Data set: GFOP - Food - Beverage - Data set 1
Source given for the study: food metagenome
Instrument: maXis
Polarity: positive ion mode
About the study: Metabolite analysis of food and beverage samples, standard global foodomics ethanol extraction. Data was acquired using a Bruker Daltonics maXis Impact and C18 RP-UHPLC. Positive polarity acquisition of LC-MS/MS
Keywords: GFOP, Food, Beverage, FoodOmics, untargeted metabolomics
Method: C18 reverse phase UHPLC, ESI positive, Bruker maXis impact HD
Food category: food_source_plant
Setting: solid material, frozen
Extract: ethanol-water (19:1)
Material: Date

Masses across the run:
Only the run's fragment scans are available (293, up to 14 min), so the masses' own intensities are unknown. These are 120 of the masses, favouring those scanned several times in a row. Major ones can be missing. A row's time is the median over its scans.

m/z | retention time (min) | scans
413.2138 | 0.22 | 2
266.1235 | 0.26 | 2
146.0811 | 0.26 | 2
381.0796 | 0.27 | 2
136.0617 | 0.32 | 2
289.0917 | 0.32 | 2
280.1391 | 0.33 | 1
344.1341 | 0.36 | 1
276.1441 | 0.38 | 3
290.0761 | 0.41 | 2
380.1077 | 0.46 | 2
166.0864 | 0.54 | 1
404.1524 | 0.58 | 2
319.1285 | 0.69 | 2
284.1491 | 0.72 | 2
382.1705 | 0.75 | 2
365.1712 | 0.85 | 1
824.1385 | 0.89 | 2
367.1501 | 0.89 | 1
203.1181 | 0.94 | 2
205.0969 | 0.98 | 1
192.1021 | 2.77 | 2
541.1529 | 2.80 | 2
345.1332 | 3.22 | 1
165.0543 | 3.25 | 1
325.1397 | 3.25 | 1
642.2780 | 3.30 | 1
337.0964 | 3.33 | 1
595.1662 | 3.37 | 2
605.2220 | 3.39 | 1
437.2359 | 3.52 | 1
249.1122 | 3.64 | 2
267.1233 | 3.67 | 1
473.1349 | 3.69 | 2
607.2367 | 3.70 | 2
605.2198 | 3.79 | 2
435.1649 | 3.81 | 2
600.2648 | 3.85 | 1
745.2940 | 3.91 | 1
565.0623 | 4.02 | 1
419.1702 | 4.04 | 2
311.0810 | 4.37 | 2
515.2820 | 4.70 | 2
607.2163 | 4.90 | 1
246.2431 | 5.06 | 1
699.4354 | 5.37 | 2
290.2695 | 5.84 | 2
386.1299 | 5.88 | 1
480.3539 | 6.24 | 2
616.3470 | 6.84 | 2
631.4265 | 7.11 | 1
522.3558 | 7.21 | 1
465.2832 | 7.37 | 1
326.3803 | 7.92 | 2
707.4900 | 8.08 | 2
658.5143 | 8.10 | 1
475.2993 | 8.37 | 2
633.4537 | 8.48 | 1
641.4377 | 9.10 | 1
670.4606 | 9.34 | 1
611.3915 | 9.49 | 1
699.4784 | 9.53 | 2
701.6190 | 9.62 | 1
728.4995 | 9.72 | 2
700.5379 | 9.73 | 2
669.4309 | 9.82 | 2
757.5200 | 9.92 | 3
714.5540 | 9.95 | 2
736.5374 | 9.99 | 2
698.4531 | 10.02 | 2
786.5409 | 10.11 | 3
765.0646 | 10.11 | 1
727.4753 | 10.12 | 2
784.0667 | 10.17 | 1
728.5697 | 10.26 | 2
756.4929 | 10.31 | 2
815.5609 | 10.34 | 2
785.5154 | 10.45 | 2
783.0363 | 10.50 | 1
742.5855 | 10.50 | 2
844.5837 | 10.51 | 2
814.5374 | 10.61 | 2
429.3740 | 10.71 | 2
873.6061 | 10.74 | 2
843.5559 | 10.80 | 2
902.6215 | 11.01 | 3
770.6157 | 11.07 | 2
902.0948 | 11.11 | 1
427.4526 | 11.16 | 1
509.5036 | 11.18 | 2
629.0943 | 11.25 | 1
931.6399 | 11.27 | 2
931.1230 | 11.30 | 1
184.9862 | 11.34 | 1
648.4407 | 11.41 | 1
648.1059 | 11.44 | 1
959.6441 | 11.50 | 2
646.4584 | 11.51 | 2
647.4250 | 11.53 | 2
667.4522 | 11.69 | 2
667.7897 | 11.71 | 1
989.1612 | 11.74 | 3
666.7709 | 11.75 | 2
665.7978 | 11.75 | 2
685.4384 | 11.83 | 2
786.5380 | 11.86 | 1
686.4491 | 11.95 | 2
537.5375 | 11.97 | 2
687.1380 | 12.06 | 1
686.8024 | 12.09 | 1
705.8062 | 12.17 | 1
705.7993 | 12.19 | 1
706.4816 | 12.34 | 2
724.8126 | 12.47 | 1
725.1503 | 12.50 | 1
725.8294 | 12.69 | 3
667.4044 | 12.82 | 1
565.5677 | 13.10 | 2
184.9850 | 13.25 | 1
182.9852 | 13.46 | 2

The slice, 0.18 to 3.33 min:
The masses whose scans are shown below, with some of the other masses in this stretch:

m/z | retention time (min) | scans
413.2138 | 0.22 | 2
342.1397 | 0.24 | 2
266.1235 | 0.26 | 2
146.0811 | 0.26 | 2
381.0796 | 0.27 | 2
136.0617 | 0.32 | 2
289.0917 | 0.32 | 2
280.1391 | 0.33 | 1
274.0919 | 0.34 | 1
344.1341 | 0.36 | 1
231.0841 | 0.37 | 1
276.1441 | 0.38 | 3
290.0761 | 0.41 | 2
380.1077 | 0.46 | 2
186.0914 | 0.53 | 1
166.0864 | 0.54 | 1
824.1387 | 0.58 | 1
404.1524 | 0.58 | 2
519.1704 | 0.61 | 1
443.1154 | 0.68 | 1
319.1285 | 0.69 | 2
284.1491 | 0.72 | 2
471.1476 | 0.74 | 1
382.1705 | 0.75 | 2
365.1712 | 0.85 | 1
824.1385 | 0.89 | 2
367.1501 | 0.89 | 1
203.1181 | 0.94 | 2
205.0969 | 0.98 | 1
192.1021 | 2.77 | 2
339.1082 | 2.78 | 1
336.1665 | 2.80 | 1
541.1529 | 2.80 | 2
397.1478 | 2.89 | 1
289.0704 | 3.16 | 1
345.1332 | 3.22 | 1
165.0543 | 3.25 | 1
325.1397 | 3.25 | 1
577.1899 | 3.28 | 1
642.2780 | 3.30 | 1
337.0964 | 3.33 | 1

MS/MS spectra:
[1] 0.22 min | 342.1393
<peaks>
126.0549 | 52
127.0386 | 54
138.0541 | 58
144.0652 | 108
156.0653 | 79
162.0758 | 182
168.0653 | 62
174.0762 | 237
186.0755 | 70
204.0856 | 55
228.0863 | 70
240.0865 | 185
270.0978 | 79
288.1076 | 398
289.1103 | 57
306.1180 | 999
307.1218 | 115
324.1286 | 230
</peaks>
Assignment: Ion C12H24NO10+, likely [M+H]+ of C12H23NO10; structure open.
Annotated peaks:
- 126.0549 C6H8NO2+
- 127.0386 C6H7O3+
- 138.0541 C7H8NO2+
- 144.0652 C6H10NO3+ (loss of C6H14O7)
- 156.0653 C7H10NO3+
- 162.0758 C6H12NO4+ (loss of C6H12O6)
- 168.0653 C8H10NO3+
- 174.0762 C7H12NO4+ (loss of C5H12O6)
- 186.0755 C8H12NO4+
- 204.0856 C8H14NO5+ (loss of C4H10O5)
- 228.0863 C10H14NO5+
- 240.0865 C11H14NO5+
- 270.0978 C12H16NO6+
- 288.1076 C12H18NO7+ (loss of 3 H2O)
- 306.1180 C12H20NO8+ (loss of 2 H2O)
- 324.1286 C12H22NO9+ (loss of H2O)

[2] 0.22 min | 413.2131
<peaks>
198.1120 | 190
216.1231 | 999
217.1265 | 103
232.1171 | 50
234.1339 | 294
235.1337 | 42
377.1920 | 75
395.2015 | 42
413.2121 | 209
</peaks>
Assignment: Ion C16H33N2O10+, likely [M+H]+ of C16H32N2O10; structure open. Likely class: Organooxygen compounds.
Annotated peaks:
- 198.1120 C10H16NO3+
- 216.1231 C10H18NO4+ (loss of C6H15NO6)
- 232.1171 C10H18NO5+ (loss of C6H15NO5)
- 234.1339 C10H20NO5+ (loss of C6H13NO5)
- 235.1337 C14H19O3+
- 377.1920 C16H29N2O8+ (loss of 2 H2O)
- 395.2015 C16H31N2O9+ (loss of H2O)
- 413.2121 C16H33N2O10+ (precursor)
Structure candidates for C16H32N2O10 [M+H]+, most likely first:
- O=C(CNCCCCNCC(=O)C(O)C(O)C(O)CO)C(O)C(O)C(O)CO (in silico): 6%
- OC1COC(O)(CNCCCCNCC2(O)OCC(O)C(O)C2O)C(O)C1O (in silico): 5%
- something else: 89%

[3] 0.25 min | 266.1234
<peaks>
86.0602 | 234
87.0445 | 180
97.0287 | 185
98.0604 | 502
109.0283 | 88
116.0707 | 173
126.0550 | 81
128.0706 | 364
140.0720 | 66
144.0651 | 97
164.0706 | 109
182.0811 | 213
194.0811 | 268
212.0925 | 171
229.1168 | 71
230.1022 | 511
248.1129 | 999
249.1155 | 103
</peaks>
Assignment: Ion formula C10H20NO7+; adduct and structure open. Likely class: Carboxylic acids and derivatives.
Annotated peaks:
- 86.0602 C4H8NO+ (loss of C6H12O6)
- 87.0445 C4H7O2+ (loss of C6H13NO5)
- 97.0287 C5H5O2+
- 98.0604 C5H8NO+ (loss of C5H12O6)
- 109.0283 C6H5O2+
- 116.0707 C5H10NO2+ (loss of C5H10O5)
- 126.0550 C6H8NO2+
- 128.0706 C6H10NO2+ (loss of C4H10O5)
- 144.0651 C6H10NO3+ (loss of C4H10O4)
- 164.0706 C9H10NO2+
- 182.0811 C9H12NO3+
- 194.0811 C10H12NO3+
- 212.0925 C10H14NO4+ (loss of 3 H2O)
- 230.1022 C10H16NO5+ (loss of 2 H2O)
- 248.1129 C10H18NO6+ (loss of H2O)

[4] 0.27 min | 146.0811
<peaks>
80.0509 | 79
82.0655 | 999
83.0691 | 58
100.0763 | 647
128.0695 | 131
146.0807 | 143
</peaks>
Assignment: Ion formula C6H12NO3+; adduct and structure open. Likely class: Carboxylic acids and derivatives.
Annotated peaks:
- 82.0655 C5H8N+ (loss of CH2O2 + H2O)
- 100.0763 C5H10NO+ (loss of CH2O2)
- 128.0695 C6H10NO2+ (loss of H2O)
- 146.0807 C6H12NO3+ (precursor)

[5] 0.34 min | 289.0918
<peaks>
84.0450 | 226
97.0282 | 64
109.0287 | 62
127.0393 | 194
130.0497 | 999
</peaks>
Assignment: Ion formula C12H17O8+; adduct and structure open. This scan alone may not settle the call. Much of the strong signal is not assigned to this ion.

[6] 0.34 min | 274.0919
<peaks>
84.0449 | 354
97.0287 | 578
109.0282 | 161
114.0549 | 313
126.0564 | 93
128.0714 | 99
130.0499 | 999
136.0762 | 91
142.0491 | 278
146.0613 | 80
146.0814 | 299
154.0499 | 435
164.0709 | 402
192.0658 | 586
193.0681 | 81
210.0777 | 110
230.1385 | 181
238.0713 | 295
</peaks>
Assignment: Ion C11H16NO7+, likely [M+H]+ of C11H15NO7; structure open. Likely class: Carboxylic acids and derivatives.
Annotated peaks:
- 84.0449 C4H6NO+ (loss of C7H10O6)
- 97.0287 C5H5O2+ (loss of C6H11NO5)
- 109.0282 C6H5O2+ (loss of C5H11NO5)
- 114.0549 C5H8NO2+ (loss of C6H8O5)
- 128.0714 C6H10NO2+ (loss of C5H6O5)
- 130.0499 C5H8NO3+ (loss of C6H8O4)
- 136.0762 C8H10NO+ (loss of C3H6O6)
- 142.0491 C6H8NO3+ (loss of C5H8O4)
- 146.0814 C6H12NO3+ (loss of C5H4O4)
- 154.0499 C7H8NO3+ (loss of C4H8O4)
- 164.0709 C9H10NO2+ (loss of C2H6O5)
- 192.0658 C10H10NO3+
- 238.0713 C11H12NO5+ (loss of 2 H2O)
Structure candidates for C11H17NO8 [M+H-H2O]+, most likely first:
- O=C(O)C1CCC(=O)N1CC1(O)OCC(O)C(O)C1O: 8%
- N-Fructosyl pyroglutamate, O=C(O)C1CCC(=O)N1CC1(O)OC(CO)C(O)C1O: 7%
- something else: 85%

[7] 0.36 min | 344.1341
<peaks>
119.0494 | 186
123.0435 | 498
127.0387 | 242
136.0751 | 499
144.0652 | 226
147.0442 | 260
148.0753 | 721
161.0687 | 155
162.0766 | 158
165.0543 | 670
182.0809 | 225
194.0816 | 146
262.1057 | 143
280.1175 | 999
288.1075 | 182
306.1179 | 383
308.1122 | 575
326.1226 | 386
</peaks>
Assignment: Ion formula C15H22NO8+; adduct and structure open. Likely class: Carboxylic acids and derivatives.
Annotated peaks:
- 119.0494 C8H7O+
- 123.0435 C7H7O2+
- 127.0387 C6H7O3+
- 136.0751 C8H10NO+
- 144.0652 C6H10NO3+
- 147.0442 C9H7O2+ (loss of C6H15NO6)
- 148.0753 C9H10NO+ (loss of C6H12O7)
- 162.0766 C6H12NO4+ (loss of C9H10O4)
- 165.0543 C9H9O3+ (loss of C6H13NO5)
- 182.0809 C9H12NO3+ (loss of C6H10O5)
- 194.0816 C10H12NO3+ (loss of C5H10O5)
- 262.1057 C14H16NO4+
- 280.1175 C14H18NO5+ (loss of CH2O2 + H2O)
- 288.1075 C12H18NO7+ (loss of C3H4O)
- 306.1179 C12H20NO8+ (loss of C3H2)
- 308.1122 C15H18NO6+ (loss of 2 H2O)
- 326.1226 C15H20NO7+ (loss of H2O)

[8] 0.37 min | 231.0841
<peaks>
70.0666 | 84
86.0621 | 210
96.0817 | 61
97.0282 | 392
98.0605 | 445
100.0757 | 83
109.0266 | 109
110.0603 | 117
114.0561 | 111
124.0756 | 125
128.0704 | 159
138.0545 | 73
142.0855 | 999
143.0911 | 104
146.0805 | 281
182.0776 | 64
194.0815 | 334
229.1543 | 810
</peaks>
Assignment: Tentative composition C8H16NaO6+. Another ion of the same compound would help confirm this. Much of the strong signal is not assigned to this ion.

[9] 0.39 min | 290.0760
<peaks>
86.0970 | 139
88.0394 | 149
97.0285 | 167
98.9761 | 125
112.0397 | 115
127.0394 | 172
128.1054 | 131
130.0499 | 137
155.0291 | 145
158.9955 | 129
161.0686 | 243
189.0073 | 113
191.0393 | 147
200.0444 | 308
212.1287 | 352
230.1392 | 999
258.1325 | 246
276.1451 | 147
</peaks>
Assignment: Low-mass fragments fit 130.0499 C5H8NO3+, 127.0394 C6H7O3+, 112.0397 C5H6NO2+, 88.0394 C3H6NO2+, 86.0970 C5H12N+. No confident formula. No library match.

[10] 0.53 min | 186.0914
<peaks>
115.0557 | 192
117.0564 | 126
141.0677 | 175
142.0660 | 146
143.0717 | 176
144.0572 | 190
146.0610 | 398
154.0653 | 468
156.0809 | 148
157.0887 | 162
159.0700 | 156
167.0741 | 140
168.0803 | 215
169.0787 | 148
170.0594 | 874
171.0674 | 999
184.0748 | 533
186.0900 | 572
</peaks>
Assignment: Level 4: C12H12NO+.
Annotated peaks:
- 117.0564 C8H7N+•
- 142.0660 C10H8N+ (loss of C2H4O)
- 144.0572 C10H8O+•
- 146.0610 C9H8NO+ (loss of C3H4)
- 154.0653 C11H8N+ (loss of CH4O)
- 156.0809 C11H10N+ (loss of CH2O)
- 157.0887 C11H11N+•
- 167.0741 C12H9N+•
- 168.0803 C12H10N+ (loss of H2O)
- 170.0594 C11H8NO+ (loss of CH4)
- 171.0674 C11H9NO+•
- 186.0900 C12H12NO+ (precursor)

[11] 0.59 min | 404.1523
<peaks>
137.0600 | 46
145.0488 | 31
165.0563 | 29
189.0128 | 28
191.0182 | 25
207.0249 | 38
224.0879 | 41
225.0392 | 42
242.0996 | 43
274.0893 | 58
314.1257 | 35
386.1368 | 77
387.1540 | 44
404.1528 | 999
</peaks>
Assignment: Ion C15H27NNaO10+, likely [M+Na]+ of C15H27NO10; structure open. This scan alone may not settle the call.
Annotated peaks:
- 137.0600 C8H9O2+
- 145.0488 C6H9O4+
- 165.0563 C12H7N+•
- 191.0182 C6H7O7+
- 224.0879 C9H15NNaO4+ (loss of C6H12O6)
- 242.0996 C9H17NNaO5+ (loss of C6H10O5)
- 274.0893 C9H17NNaO7+ (loss of C6H10O3)
- 314.1257 C14H20NO7+
- 404.1528 C15H27NNaO10+ (precursor)
Structure candidates for C15H27NO10 [M+Na]+, most likely first:
- CC(C)(COC1OC(CO)C(O)C(O)C1O)C(O)C(=O)NCCC(=O)O: 15%
- something else: 85%

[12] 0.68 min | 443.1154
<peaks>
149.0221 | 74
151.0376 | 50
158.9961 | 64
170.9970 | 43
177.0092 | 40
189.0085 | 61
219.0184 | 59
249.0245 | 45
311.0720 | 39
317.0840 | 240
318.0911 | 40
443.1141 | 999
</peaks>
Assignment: Likely Cc1occc(=O)c1OC1OC(COC2OCC(O)(CO)C2O)C(O)C(O)C1O or a close isomer (C17H24O12, [M+Na]+).
Annotated peaks:
- 149.0221 C6H6NaO3+
- 151.0376 C6H8NaO3+
- 249.0245 C8H9O9+ (loss of C9H15NaO3)
- 311.0720 C12H16NaO8+ (loss of C5H8O4)
- 317.0840 C11H18NaO9+ (loss of C6H6O3)
- 443.1141 C17H24NaO12+ (precursor)
Structure candidates for C17H24O12 [M+Na]+, most likely first:
- Cc1occc(=O)c1OC1OC(COC2OCC(O)(CO)C2O)C(O)C(O)C1O: 43%
- Cc1oc(=O)ccc1OC1OC(COC2OCC(O)(CO)C2O)C(O)C(O)C1O: 29%
- Cc1occc(=O)c1OC1OC(COC2OCC(O)C(O)C2O)C(O)C(O)C1O: 9%
- Cc1occc(=O)c1OC1OC(CO)C(O)C(O)C1OC1OCC(O)(CO)C1O: 4%
- something else: 15%

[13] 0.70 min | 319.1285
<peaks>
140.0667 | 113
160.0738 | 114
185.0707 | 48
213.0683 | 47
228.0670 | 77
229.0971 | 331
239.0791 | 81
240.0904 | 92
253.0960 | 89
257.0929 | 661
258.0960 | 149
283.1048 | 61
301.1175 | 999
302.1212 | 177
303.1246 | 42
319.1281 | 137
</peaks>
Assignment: Ion C16H19N2O5+, likely [M+H]+ of C16H18N2O5; structure open.
Annotated peaks:
- 185.0707 C11H9N2O+ (loss of C5H10O4)
- 228.0670 C13H10NO3+ (loss of C3H9NO2)
- 229.0971 C13H13N2O2+ (loss of C3H6O3)
- 253.0960 C15H13N2O2+
- 257.0929 C14H13N2O3+ (loss of C2H6O2)
- 301.1175 C16H17N2O4+ (loss of H2O)
- 319.1281 C16H19N2O5+ (precursor)

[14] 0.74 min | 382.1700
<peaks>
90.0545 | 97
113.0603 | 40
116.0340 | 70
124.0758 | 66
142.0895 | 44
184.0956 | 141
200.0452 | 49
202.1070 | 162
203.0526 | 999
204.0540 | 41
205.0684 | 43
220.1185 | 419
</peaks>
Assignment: Ion formula C15H28NO10+; adduct and structure open. Much of the strong signal is not assigned to this ion.

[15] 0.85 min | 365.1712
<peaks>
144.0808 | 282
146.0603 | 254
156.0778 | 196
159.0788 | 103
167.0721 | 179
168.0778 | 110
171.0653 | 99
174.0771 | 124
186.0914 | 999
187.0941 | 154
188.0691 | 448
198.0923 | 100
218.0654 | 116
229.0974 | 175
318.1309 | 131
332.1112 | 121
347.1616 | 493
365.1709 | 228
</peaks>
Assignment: Tentative composition C18H25N2O6+.
Annotated peaks:
- 144.0808 C10H10N+
- 146.0603 C9H8NO+
- 167.0721 C12H9N+•
- 168.0778 C9H12O3+•
- 171.0653 C8H11O4+ (loss of C10H14N2O2)
- 174.0771 C7H12NO4+ (loss of C11H13NO2)
- 186.0914 C12H12NO+ (loss of C6H13NO5)
- 198.0923 C13H12NO+ (loss of C5H13NO5)
- 218.0654 C8H12NO6+ (loss of C10H13N)
- 229.0974 C13H13N2O2+ (loss of C5H12O4)
- 347.1616 C18H23N2O5+ (loss of H2O)
- 365.1709 C18H25N2O6+ (precursor)

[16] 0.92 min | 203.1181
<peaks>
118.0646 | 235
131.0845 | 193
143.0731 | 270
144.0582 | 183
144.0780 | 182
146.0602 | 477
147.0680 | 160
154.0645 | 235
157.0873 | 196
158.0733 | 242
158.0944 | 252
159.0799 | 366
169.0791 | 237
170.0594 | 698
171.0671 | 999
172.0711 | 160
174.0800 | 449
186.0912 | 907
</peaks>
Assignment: Ion formula C12H15N2O+; adduct and structure open.
Annotated peaks:
- 118.0646 C8H8N+ (loss of C4H7NO)
- 131.0845 C10H11+ (loss of C2H4N2O)
- 143.0731 C10H9N+•
- 146.0602 C9H8NO+ (loss of C3H7N)
- 147.0680 C9H9NO+•
- 154.0645 C11H8N+
- 158.0733 C11H10O+•
- 159.0799 C11H11O+ (loss of CH4N2)
- 171.0671 C11H9NO+•
- 174.0800 C10H10N2O+•
- 186.0912 C12H12NO+ (loss of NH3)

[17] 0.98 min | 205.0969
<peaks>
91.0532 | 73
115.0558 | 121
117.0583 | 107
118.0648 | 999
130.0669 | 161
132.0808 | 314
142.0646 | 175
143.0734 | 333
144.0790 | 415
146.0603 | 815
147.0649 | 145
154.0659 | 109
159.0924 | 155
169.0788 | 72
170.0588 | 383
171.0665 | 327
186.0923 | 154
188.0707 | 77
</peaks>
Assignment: Likely Tryptophan, NC(Cc1c[nH]c2ccccc12)C(=O)O (C11H12N2O2, [M+H]+). Likely class: Indoles and derivatives.
Annotated peaks:
- 91.0532 C7H7+ (loss of C4H6N2O2)
- 117.0583 C8H7N+•
- 118.0648 C8H8N+ (piece *c1c[nH]c2ccccc12)
- 132.0808 C9H10N+ (piece *Cc1c[nH]c2ccccc12)
- 142.0646 C10H8N+ (loss of CH5NO2)
- 143.0734 C10H9N+•
- 146.0603 C9H8NO+ (loss of C2H5NO)
- 159.0924 C10H11N2+ tryptophan immonium
- 188.0707 C11H10NO2+ (loss of NH3)
Structure candidates for C11H12N2O2 [M+H]+, most likely first:
- Tryptophan, NC(Cc1c[nH]c2ccccc12)C(=O)O: 71%
- something else: 29%

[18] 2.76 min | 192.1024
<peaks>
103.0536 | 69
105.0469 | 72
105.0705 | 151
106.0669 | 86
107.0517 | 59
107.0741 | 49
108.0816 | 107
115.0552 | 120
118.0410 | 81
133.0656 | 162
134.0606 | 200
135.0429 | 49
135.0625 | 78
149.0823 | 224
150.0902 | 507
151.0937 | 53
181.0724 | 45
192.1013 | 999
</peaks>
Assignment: Ion formula C11H14NO2+; adduct and structure open. This scan alone may not settle the call.

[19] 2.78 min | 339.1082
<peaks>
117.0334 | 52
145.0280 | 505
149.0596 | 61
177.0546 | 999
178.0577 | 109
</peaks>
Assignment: Ion formula C16H19O8+; adduct and structure open. Likely class: Cinnamic acids and derivatives.
Annotated peaks:
- 117.0334 C8H5O+
- 145.0280 C9H5O2+ (loss of C7H14O6)
- 149.0596 C9H9O2+ (loss of C7H10O6)
- 177.0546 C10H9O3+ (loss of C6H10O5)

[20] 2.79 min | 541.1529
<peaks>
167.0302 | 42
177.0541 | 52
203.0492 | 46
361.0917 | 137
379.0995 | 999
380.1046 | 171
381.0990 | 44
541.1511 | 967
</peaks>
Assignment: Ion C22H30NaO14+, likely [M+Na]+ of C22H30O14; structure open. Likely class: Cinnamic acids and derivatives.
Annotated peaks:
- 177.0541 C10H9O3+
- 361.0917 C16H18NaO8+ (loss of C6H12O6)
- 379.0995 C16H20NaO9+ (loss of C6H10O5)
- 541.1511 C22H30NaO14+ (precursor)
Structure candidates for C22H30O14 [M+Na]+, most likely first:
- Arillatose B, COc1cc(C=CC(=O)OCC2OC(OC3(CO)OC(CO)C(O)C3O)C(O)C(O)C2O)ccc1O: 17%
- COc1cc(C=CC(=O)OCC2OC(CO)(OC3OC(CO)C(O)C(O)C3O)C(O)C2O)ccc1O: 6%
- Sibiricose A5, COc1cc(C=CC(=O)OC2C(O)C(CO)OC2(CO)OC2OC(CO)C(O)C(O)C2O)ccc1O: 5%
- something else: 72%

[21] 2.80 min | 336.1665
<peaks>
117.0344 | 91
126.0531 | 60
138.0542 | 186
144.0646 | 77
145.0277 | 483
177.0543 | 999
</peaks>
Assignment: Tentative composition C15H22N5O4+.
Annotated peaks:
- 117.0344 C8H5O+
- 138.0542 C7H8NO2+ (loss of C8H14N4O2)
- 144.0646 C6H10NO3+ (loss of C9H12N4O)
- 145.0277 C9H5O2+ (loss of C6H17N5O2)
- 177.0543 C10H9O3+ (loss of C5H13N5O)
Structure candidates for C15H18N4O4 [M+NH4]+, most likely first:
- CCCn1nnnc1COC(=O)C=Cc1ccc(O)c(OC)c1: 10%
- something else: 90%

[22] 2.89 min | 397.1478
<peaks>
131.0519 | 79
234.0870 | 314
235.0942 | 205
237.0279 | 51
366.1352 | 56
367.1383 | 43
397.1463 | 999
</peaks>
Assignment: Ion C17H26NaO9+, likely [M+Na]+ of C17H26O9; structure open.
Annotated peaks:
- 234.0870 C11H15NaO4+•
- 235.0942 C11H16NaO4+ (loss of C6H10O5)
- 367.1383 C16H24NaO8+ (loss of CH2O)
- 397.1463 C17H26NaO9+ (precursor)

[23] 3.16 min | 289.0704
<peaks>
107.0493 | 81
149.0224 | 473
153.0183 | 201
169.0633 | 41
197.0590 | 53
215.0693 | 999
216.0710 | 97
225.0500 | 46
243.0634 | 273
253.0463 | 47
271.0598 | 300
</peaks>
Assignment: Formula C15H12O6, ion [M+H]+. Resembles Dihydrokaempferol (O=C1c2c(O)cc(O)cc2OC(c2ccc(O)cc2)C1O) but not peak for peak; possibly an isomer. The spectrum does not separate it from Maesopsin (O=C1c2c(O)cc(O)cc2OC1(O)Cc1ccc(O)cc1). Class: Phenylpropanoids and polyketides / Flavonoids.
Annotated peaks:
- 107.0493 C7H7O+ (loss of C8H6O5)
- 149.0224 C8H5O3+ (loss of C7H8O3)
- 153.0183 C7H5O4+ (loss of C8H8O2)
- 197.0590 C13H9O2+ (loss of C2H4O4)
- 215.0693 C13H11O3+ (loss of C2H2O3)
- 271.0598 C15H11O5+ (loss of H2O)

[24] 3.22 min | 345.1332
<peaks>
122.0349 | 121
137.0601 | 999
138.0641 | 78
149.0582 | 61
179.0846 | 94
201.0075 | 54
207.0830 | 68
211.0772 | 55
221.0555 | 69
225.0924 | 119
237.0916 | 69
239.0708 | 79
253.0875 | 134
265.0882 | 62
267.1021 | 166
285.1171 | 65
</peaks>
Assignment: Ion formula C19H21O6+; adduct and structure open.
Annotated peaks:
- 137.0601 C8H9O2+
- 179.0846 C14H11+ (loss of C5H10O6)
- 225.0924 C15H13O2+ (loss of C4H8O4)
- 237.0916 C16H13O2+ (loss of C3H8O4)
- 239.0708 C15H11O3+ (loss of C4H10O3)
- 253.0875 C16H13O3+ (loss of C3H8O3)
- 267.1021 C17H15O3+ (loss of C2H6O3)

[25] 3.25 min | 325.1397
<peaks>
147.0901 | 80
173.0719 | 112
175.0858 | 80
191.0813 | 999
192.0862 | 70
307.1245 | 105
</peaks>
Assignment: Likely Quinoxalinedione + 2Methyl +, Cc1cc2[nH]c(=O)c(=O)n(CC(O)C(O)C(O)CO)c2cc1C (C15H20N2O6, [M+H]+). Likely class: Diazanaphthalenes.
Annotated peaks:
- 173.0719 C10H9N2O+ (loss of C5H12O5)
- 175.0858 C10H11N2O+ (loss of C5H10O5)
- 191.0813 C10H11N2O2+ (piece *n1c(=O)c(=O)[nH]c2cc(C)c(C)cc21)
Structure candidates for C15H20N2O6 [M+H]+, most likely first:
- Quinoxalinedione + 2Methyl +, Cc1cc2[nH]c(=O)c(=O)n(CC(O)C(O)C(O)CO)c2cc1C: 79%
- Cc1cc2[nH]c(=O)c(=O)[nH]c2c(CC(O)C(O)C(O)CO)c1C: 5%
- something else: 16%

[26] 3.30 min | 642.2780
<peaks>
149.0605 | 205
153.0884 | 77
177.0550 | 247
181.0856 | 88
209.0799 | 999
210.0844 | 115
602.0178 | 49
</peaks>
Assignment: Ion C30H44NO14+, likely [M+NH4]+ of C30H40O14; structure open.
Annotated peaks:
- 149.0605 C9H9O2+
- 177.0550 C10H9O3+
- 181.0856 C10H13O3+
- 209.0799 C11H13O4+

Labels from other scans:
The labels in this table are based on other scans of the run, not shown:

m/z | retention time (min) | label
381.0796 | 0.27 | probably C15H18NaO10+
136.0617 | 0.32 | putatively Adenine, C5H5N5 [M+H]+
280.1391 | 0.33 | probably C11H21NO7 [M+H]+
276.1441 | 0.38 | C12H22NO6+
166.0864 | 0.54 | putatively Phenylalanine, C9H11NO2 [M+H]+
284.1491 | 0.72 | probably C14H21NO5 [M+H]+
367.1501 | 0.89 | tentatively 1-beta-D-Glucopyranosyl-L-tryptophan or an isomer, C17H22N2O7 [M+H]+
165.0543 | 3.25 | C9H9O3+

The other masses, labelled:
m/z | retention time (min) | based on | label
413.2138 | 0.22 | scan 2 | probably C16H32N2O10 [M+H]+
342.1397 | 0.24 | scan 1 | probably C12H23NO10 [M+H]+
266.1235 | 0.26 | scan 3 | C10H20NO7+
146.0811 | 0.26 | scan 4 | C6H12NO3+
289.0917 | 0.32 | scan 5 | probably C12H17O8+ (the spectrum may be mixed)
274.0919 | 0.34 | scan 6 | probably C11H15NO7 [M+H]+
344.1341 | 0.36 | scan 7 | C15H22NO8+
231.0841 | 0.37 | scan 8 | tentatively C8H16NaO6+ (the spectrum may be mixed)
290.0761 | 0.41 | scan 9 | unassigned
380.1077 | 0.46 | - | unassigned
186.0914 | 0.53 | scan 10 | C12H12NO+
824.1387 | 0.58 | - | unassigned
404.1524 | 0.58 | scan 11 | probably C15H27NO10 [M+Na]+
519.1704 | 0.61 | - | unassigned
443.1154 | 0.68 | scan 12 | likely Cc1occc(=O)c1OC1OC(COC2OCC(O)(CO)C2O)C(O)C(O)C1O or an isomer, C17H24O12 [M+Na]+
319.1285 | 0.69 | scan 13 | probably C16H18N2O5 [M+H]+
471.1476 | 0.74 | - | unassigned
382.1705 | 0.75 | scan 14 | probably C15H28NO10+ (the spectrum may be mixed)
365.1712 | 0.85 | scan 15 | tentatively C18H25N2O6+
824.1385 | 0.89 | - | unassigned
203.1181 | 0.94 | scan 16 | C12H15N2O+
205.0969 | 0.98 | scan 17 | likely Tryptophan, C11H12N2O2 [M+H]+
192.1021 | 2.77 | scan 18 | probably C11H14NO2+
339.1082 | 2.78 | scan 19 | C16H19O8+
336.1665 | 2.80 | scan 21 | tentatively C15H22N5O4+
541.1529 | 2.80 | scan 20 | probably C22H30O14 [M+Na]+
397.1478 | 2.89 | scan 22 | probably C17H26O9 [M+Na]+
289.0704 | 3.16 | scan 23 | tentatively Dihydrokaempferol or an isomer, C15H12O6 [M+H]+
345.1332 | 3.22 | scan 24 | C19H21O6+
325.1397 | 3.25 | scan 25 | likely Quinoxalinedione + 2Methyl +, C15H20N2O6 [M+H]+
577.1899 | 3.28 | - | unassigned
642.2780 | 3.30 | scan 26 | probably C30H40O14 [M+NH4]+
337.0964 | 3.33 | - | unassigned